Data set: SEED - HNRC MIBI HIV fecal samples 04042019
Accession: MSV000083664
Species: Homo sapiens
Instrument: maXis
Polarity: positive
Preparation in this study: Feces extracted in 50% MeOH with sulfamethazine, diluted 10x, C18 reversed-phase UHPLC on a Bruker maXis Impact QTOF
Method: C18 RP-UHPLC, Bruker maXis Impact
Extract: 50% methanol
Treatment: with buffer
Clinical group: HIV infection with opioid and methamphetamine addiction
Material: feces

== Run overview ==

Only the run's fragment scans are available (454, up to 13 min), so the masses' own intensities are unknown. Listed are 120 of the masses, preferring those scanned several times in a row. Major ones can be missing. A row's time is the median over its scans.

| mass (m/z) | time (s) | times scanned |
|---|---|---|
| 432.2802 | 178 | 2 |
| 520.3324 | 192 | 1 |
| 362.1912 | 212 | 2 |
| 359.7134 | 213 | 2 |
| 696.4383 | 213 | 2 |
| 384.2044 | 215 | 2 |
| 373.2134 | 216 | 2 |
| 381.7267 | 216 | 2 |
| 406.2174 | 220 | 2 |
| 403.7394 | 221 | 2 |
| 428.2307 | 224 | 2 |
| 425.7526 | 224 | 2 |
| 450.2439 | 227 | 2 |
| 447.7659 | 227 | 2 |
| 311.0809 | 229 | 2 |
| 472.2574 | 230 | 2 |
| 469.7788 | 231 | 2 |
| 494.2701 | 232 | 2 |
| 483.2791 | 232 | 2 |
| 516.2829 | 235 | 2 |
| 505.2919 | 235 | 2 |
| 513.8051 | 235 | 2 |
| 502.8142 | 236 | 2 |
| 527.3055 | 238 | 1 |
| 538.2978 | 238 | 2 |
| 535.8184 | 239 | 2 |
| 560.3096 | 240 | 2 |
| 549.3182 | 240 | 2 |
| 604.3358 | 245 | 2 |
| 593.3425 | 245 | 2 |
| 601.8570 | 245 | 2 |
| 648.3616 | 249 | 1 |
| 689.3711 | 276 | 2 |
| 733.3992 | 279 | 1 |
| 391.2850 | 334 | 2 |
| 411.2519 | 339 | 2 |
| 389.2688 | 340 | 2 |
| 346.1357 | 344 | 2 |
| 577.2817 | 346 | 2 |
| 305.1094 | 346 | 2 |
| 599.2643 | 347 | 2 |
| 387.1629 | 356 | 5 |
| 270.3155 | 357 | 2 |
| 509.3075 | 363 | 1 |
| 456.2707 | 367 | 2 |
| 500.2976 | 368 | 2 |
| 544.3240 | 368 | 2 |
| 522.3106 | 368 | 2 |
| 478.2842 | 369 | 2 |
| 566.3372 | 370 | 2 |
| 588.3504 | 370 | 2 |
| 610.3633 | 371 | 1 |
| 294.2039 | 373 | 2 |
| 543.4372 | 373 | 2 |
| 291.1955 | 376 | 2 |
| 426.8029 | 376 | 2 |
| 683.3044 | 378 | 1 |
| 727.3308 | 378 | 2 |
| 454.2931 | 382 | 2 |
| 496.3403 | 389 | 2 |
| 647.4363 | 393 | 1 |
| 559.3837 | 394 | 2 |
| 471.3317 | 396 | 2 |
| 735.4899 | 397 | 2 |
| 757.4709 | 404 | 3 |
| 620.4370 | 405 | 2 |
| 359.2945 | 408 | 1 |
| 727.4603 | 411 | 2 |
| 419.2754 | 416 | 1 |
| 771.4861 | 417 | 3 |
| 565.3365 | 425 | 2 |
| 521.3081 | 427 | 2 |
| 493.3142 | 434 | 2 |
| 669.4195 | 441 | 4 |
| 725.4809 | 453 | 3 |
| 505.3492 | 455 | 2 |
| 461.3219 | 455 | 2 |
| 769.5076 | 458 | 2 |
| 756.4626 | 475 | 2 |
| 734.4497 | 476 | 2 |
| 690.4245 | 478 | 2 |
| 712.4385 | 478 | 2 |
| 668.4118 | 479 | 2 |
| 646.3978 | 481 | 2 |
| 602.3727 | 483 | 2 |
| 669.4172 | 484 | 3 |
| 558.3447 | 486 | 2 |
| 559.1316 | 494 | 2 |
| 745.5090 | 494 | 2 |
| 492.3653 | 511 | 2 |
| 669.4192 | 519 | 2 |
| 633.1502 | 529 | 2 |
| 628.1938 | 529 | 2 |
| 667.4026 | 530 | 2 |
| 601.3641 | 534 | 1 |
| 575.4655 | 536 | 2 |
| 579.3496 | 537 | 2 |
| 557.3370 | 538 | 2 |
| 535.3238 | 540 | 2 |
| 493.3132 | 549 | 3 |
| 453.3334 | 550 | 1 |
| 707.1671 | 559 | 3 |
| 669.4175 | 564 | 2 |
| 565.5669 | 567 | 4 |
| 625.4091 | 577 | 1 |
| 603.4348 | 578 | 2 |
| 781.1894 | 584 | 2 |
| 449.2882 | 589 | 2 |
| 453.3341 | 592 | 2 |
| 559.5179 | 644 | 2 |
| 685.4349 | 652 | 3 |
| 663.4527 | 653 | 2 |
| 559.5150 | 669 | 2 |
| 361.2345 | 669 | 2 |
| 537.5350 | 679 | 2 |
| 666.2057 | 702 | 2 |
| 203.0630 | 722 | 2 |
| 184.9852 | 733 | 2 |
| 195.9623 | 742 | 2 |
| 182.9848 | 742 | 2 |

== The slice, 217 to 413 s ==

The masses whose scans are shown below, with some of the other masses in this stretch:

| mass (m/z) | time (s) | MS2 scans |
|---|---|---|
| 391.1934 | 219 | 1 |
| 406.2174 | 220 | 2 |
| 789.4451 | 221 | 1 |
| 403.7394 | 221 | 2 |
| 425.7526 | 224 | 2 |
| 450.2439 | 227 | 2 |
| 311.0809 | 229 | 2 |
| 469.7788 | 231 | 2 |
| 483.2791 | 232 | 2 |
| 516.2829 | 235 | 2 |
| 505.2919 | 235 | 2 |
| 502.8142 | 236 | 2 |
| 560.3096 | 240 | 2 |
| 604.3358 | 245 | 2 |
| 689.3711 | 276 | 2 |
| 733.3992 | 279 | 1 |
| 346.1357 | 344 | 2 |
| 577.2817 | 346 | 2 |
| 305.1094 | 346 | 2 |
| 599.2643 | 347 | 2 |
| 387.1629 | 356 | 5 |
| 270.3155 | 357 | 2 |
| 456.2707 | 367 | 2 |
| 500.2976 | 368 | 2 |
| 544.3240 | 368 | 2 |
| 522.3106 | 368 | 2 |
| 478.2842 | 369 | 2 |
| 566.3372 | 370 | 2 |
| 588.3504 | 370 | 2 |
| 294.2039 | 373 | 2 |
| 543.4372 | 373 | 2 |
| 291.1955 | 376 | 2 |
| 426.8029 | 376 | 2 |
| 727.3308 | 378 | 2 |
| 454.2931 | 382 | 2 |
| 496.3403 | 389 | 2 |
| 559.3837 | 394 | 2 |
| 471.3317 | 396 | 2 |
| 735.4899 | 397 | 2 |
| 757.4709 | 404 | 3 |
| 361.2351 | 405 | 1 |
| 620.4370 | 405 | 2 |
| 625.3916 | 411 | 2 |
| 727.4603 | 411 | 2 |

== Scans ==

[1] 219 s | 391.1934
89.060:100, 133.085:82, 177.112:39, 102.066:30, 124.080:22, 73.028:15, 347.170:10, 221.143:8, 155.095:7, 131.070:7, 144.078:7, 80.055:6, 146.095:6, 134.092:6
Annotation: Small ions: 89.060 C4H9O2+, 73.028 C3H5O2+. Possible markers: 89.060 (polyethylene glycol unit).

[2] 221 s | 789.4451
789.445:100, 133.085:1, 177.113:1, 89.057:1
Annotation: Likely HO-PEG17-OH, OCCOCCOCCOCCOCCOCCOCCOCCOCCOCCOCCOCCOCCOCCOCCOCCOCCO (C34H70O18, [M+Na]+). Estimated probability 0.75. Class: Organooxygen compounds. Another ion of the same compound would help confirm this.
Assigned peaks: 133.085 C6H13O3+ (piece *CCOCCOCCO); 789.445 C34H70NaO18+ precursor

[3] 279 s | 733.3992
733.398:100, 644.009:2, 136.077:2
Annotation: Ion formula C34H62NaO15+; adduct and structure open. Another ion of the same compound would help confirm this.

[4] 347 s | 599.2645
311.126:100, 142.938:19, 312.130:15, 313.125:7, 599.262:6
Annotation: Ion formula probably C34H37N4O6+. The selected precursor is its M+2 isotope peak. Estimated probability 0.64.

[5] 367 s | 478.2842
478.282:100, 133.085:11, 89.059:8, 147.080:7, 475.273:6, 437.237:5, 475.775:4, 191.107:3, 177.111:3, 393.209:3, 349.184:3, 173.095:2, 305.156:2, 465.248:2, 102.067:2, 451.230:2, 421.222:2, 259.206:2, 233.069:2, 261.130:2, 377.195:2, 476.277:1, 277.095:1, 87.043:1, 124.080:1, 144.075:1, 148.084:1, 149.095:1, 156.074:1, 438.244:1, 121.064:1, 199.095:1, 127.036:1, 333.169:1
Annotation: Small ions: 144.075 C5H10N3O2+, 89.059 C4H9O2+, 87.043 C4H7O2+. Possible markers: 89.059 (polyethylene glycol unit).

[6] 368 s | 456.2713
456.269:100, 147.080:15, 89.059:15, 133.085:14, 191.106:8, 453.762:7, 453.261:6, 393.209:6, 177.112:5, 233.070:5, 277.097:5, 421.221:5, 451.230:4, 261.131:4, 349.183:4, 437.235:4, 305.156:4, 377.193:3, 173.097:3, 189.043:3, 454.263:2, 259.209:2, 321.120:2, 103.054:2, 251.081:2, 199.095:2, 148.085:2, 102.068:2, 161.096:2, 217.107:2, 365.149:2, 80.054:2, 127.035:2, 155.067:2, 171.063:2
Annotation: Tentative formulas, best first: C20H43NO8P+ 0.15. Small ions: 103.054 C8H7+, 89.059 C4H9O2+. Possible markers: 89.059 (polyethylene glycol unit).

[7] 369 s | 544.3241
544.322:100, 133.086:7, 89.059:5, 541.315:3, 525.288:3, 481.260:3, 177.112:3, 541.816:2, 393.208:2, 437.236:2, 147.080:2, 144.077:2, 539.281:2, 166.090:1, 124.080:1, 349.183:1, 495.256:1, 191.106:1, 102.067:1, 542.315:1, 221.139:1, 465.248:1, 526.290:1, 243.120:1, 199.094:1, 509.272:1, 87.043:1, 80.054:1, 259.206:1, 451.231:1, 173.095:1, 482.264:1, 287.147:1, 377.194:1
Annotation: Small ions: 89.059 C4H9O2+, 87.043 C4H7O2+. Possible markers: 89.059 (polyethylene glycol unit).

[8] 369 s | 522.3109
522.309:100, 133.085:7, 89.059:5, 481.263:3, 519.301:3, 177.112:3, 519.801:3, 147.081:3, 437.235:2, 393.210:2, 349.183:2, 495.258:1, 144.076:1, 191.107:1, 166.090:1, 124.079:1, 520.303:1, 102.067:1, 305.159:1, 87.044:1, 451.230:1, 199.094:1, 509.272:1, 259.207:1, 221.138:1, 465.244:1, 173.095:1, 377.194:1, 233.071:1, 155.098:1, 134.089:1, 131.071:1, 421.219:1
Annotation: Small ions: 89.059 C4H9O2+, 87.044 C4H7O2+. Possible markers: 89.059 (polyethylene glycol unit).

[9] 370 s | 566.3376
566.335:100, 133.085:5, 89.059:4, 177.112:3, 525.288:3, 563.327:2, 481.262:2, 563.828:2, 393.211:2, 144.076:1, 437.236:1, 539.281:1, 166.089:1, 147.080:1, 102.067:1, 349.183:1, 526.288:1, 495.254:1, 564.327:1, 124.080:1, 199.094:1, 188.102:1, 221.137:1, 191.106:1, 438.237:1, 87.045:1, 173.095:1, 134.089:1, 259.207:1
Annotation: Small ions: 89.059 C4H9O2+, 87.045 C4H7O2+. Possible markers: 89.059 (polyethylene glycol unit).

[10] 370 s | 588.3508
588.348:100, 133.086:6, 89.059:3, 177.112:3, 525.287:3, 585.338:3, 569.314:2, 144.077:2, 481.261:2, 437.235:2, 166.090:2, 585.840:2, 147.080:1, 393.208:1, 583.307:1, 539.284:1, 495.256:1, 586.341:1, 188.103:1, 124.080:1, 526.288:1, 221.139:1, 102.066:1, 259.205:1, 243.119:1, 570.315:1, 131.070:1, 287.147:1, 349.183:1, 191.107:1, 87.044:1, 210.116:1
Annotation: Small ions: 89.059 C4H9O2+, 87.044 C4H7O2+. Possible markers: 89.059 (polyethylene glycol unit).

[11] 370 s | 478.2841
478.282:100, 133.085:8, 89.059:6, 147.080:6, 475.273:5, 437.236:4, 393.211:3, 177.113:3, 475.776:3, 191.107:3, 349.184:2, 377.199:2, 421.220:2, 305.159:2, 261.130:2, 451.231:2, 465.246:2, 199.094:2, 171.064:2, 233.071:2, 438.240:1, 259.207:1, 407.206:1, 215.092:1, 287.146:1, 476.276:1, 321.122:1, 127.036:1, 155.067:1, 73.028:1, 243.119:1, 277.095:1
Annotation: Small ions: 89.059 C4H9O2+, 73.028 C3H5O2+. Possible markers: 89.059 (polyethylene glycol unit).

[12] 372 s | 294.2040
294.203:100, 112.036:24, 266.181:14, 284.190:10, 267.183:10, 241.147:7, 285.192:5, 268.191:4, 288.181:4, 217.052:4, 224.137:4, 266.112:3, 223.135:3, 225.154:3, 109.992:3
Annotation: [M+Na]+ of C15H29NO3; probably N-Dodecanoyl-N-methylglycine, CCCCCCCCCCCC(=O)N(C)CC(=O)O or a near isomer.

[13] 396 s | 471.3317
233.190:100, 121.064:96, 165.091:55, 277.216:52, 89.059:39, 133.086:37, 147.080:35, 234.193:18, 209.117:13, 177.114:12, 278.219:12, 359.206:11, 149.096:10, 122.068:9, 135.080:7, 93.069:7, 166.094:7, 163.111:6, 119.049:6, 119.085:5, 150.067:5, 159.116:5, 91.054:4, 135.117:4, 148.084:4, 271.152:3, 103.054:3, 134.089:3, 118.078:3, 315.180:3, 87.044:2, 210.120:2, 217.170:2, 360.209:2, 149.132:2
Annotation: Tentatively CC(C)(C)CC(C)(C)c1ccc(OCCOCCOCCOCCOCCOCCO)cc1 (C26H46O7, [M+H]+). Estimated probability 0.64. Class: Benzene and substituted derivatives.
Assigned peaks: 91.054 C7H7+; 93.069 C7H9+; 119.049 C8H7O+; 119.085 C9H11+; 121.064 C8H9O+; 135.080 C9H11O+; 147.080 C10H11O+; 149.096 C10H13O+; 159.116 C12H15+; 163.111 C11H15O+; 165.091 C10H13O2+; 209.117 C12H17O3+; 233.190 C16H25O+; 277.216 C18H29O2+; 359.206 C18H31O7+
Ranked candidates for C26H46O7 [M+H]+: CC(C)(C)CC(C)(C)c1ccc(OCCOCCOCCOCCOCCOCCO)cc1 0.64; none of these 0.36

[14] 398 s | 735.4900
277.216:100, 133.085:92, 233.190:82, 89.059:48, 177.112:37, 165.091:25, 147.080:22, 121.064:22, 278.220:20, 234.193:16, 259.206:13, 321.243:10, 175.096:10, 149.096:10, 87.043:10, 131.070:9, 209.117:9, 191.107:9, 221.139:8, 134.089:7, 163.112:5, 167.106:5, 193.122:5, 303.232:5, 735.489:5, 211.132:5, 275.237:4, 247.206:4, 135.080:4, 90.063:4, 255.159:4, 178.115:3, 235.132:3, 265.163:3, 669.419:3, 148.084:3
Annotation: [M+H]+ of C38H70O13; a weak lead is CCCCCCCCc1ccc(OCCOCCOCCOCCOCCOCCOCCOCCOCCOCCOCCOCCO)cc1 or something close to it. Estimated probability 0.51.
Assigned peaks: 87.043 C4H7O2+; 89.059 C4H9O2+; 121.064 C8H9O+; 131.070 C6H11O3+; 133.085 C6H13O3+; 147.080 C10H11O+; 149.096 C10H13O+; 163.112 C11H15O+; 165.091 C10H13O2+; 167.106 C10H15O2+; 175.096 C8H15O4+; 177.112 C8H17O4+; 191.107 C12H15O2+; 193.122 C12H17O2+; 209.117 C12H17O3+; 211.132 C12H19O3+; 221.139 C10H21O5+; 233.190 C16H25O+; 259.206 C18H27O+; 275.237 C19H31O+; 277.216 C18H29O2+; 303.232 C20H31O2+; 321.243 C20H33O3+; 735.489 C38H71O13+ precursor

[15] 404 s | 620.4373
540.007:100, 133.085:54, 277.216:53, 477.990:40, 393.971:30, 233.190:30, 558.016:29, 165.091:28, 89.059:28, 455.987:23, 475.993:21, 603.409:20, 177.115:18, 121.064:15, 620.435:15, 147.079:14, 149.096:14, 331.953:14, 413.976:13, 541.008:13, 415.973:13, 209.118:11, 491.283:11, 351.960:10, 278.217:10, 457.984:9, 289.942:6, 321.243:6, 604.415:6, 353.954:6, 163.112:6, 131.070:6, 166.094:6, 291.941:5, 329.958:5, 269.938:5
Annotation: Ion formula C32H62NO10+; adduct and structure open.

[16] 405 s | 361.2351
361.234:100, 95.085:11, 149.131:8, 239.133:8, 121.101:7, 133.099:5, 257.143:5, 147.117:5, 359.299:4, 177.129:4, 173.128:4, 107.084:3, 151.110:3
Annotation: Ion formula probably C20H34NaO4+. A better scan would help confirm this. Estimated probability 0.72.
Assigned peaks: 95.085 C7H11+; 121.101 C9H13+; 147.117 C11H15+; 151.110 C8H16NaO+; 361.234 C20H34NaO4+ precursor

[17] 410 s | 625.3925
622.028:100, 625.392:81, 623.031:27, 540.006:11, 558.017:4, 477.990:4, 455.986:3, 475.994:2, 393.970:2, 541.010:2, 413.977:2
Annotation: Ion formula C32H58NaO10+; adduct and structure open. Another ion of the same compound would help confirm this. Much of the strong signal is not assigned to this ion.

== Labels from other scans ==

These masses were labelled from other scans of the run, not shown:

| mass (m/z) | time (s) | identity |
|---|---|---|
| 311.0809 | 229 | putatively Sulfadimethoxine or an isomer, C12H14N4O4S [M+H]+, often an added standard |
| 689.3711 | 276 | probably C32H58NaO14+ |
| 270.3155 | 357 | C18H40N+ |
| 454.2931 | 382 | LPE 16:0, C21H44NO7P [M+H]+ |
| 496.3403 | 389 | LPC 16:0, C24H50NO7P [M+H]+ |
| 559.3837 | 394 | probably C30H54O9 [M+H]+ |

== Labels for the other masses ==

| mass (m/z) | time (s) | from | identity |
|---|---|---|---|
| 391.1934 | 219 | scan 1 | no label |
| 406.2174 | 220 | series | probably a PEG-type polymer or detergent, in a series with steps of C2H4O |
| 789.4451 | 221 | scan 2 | likely HO-PEG17-OH, C34H70O18 [M+Na]+, usually a lab contaminant |
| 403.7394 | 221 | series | probably a PEG-type polymer or detergent, in a series with steps of C2H4O |
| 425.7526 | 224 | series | probably a PEG-type polymer or detergent, in a series with steps of C2H4O |
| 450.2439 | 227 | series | probably a PEG-type polymer or detergent, in a series with steps of C2H4O |
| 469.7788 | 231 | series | probably a PEG-type polymer or detergent, in a series with steps of C2H4O |
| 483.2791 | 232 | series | probably a PEG-type polymer or detergent, in a series with steps of C2H4O |
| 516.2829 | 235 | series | probably a PEG-type polymer or detergent, in a series with steps of C2H4O |
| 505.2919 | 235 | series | probably a PEG-type polymer or detergent, in a series with steps of C2H4O |
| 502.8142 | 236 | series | probably a PEG-type polymer or detergent, in a series with steps of C2H4O |
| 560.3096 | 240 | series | probably a PEG-type polymer or detergent, in a series with steps of C2H4O |
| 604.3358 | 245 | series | probably a PEG-type polymer or detergent, in a series with steps of C2H4O |
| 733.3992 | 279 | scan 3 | probably C34H62NaO15+ |
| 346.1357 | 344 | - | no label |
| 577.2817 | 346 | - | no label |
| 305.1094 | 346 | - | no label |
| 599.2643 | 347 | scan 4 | perhaps an isotope peak of C34H37N4O6+ |
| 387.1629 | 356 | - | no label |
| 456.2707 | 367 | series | probably a PEG-type polymer or detergent, in a series with steps of C2H4O |
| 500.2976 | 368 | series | probably a PEG-type polymer or detergent, in a series with steps of C2H4O |
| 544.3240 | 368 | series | probably a PEG-type polymer or detergent, in a series with steps of C2H4O |
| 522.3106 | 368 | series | probably a PEG-type polymer or detergent, in a series with steps of C2H4O |
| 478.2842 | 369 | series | probably a PEG-type polymer or detergent, in a series with steps of C2H4O |
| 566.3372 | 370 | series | probably a PEG-type polymer or detergent, in a series with steps of C2H4O |
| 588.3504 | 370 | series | probably a PEG-type polymer or detergent, in a series with steps of C2H4O |
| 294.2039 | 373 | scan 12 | likely N-Dodecanoyl-N-methylglycine or an isomer, C15H29NO3 [M+Na]+, usually a lab contaminant |
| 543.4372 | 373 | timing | probably [2M+H]+ of the molecule that gives 294.2039 (likely N-Dodecanoyl-N-methylglycine or an isomer), usually a lab contaminant |
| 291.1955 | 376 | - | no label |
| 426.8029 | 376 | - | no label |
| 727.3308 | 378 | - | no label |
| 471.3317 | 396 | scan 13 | tentatively CC(C)(C)CC(C)(C)c1ccc(OCCOCCOCCOCCOCCOCCO)cc1, C26H46O7 [M+H]+, usually a lab contaminant |
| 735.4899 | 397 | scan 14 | tentatively CCCCCCCCc1ccc(OCCOCCOCCOCCOCCOCCOCCOCCOCCOCCOCCOCCO)cc1 or an isomer, C38H70O13 [M+H]+, usually a lab contaminant |
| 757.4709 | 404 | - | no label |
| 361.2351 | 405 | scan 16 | tentatively C20H34NaO4+ |
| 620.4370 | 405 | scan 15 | probably C32H62NO10+ |
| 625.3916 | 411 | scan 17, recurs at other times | probably C32H58NaO10+ (the spectrum may be mixed) (perhaps background, or a peak's tail) |
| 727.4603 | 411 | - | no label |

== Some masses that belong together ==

- At 373 s, 2 masses probably come from one molecule, likely N-Dodecanoyl-N-methylglycine or an isomer (C15H29NO3), usually a lab contaminant: 294.2039 [M+Na]+ and 543.4372 [2M+H]+.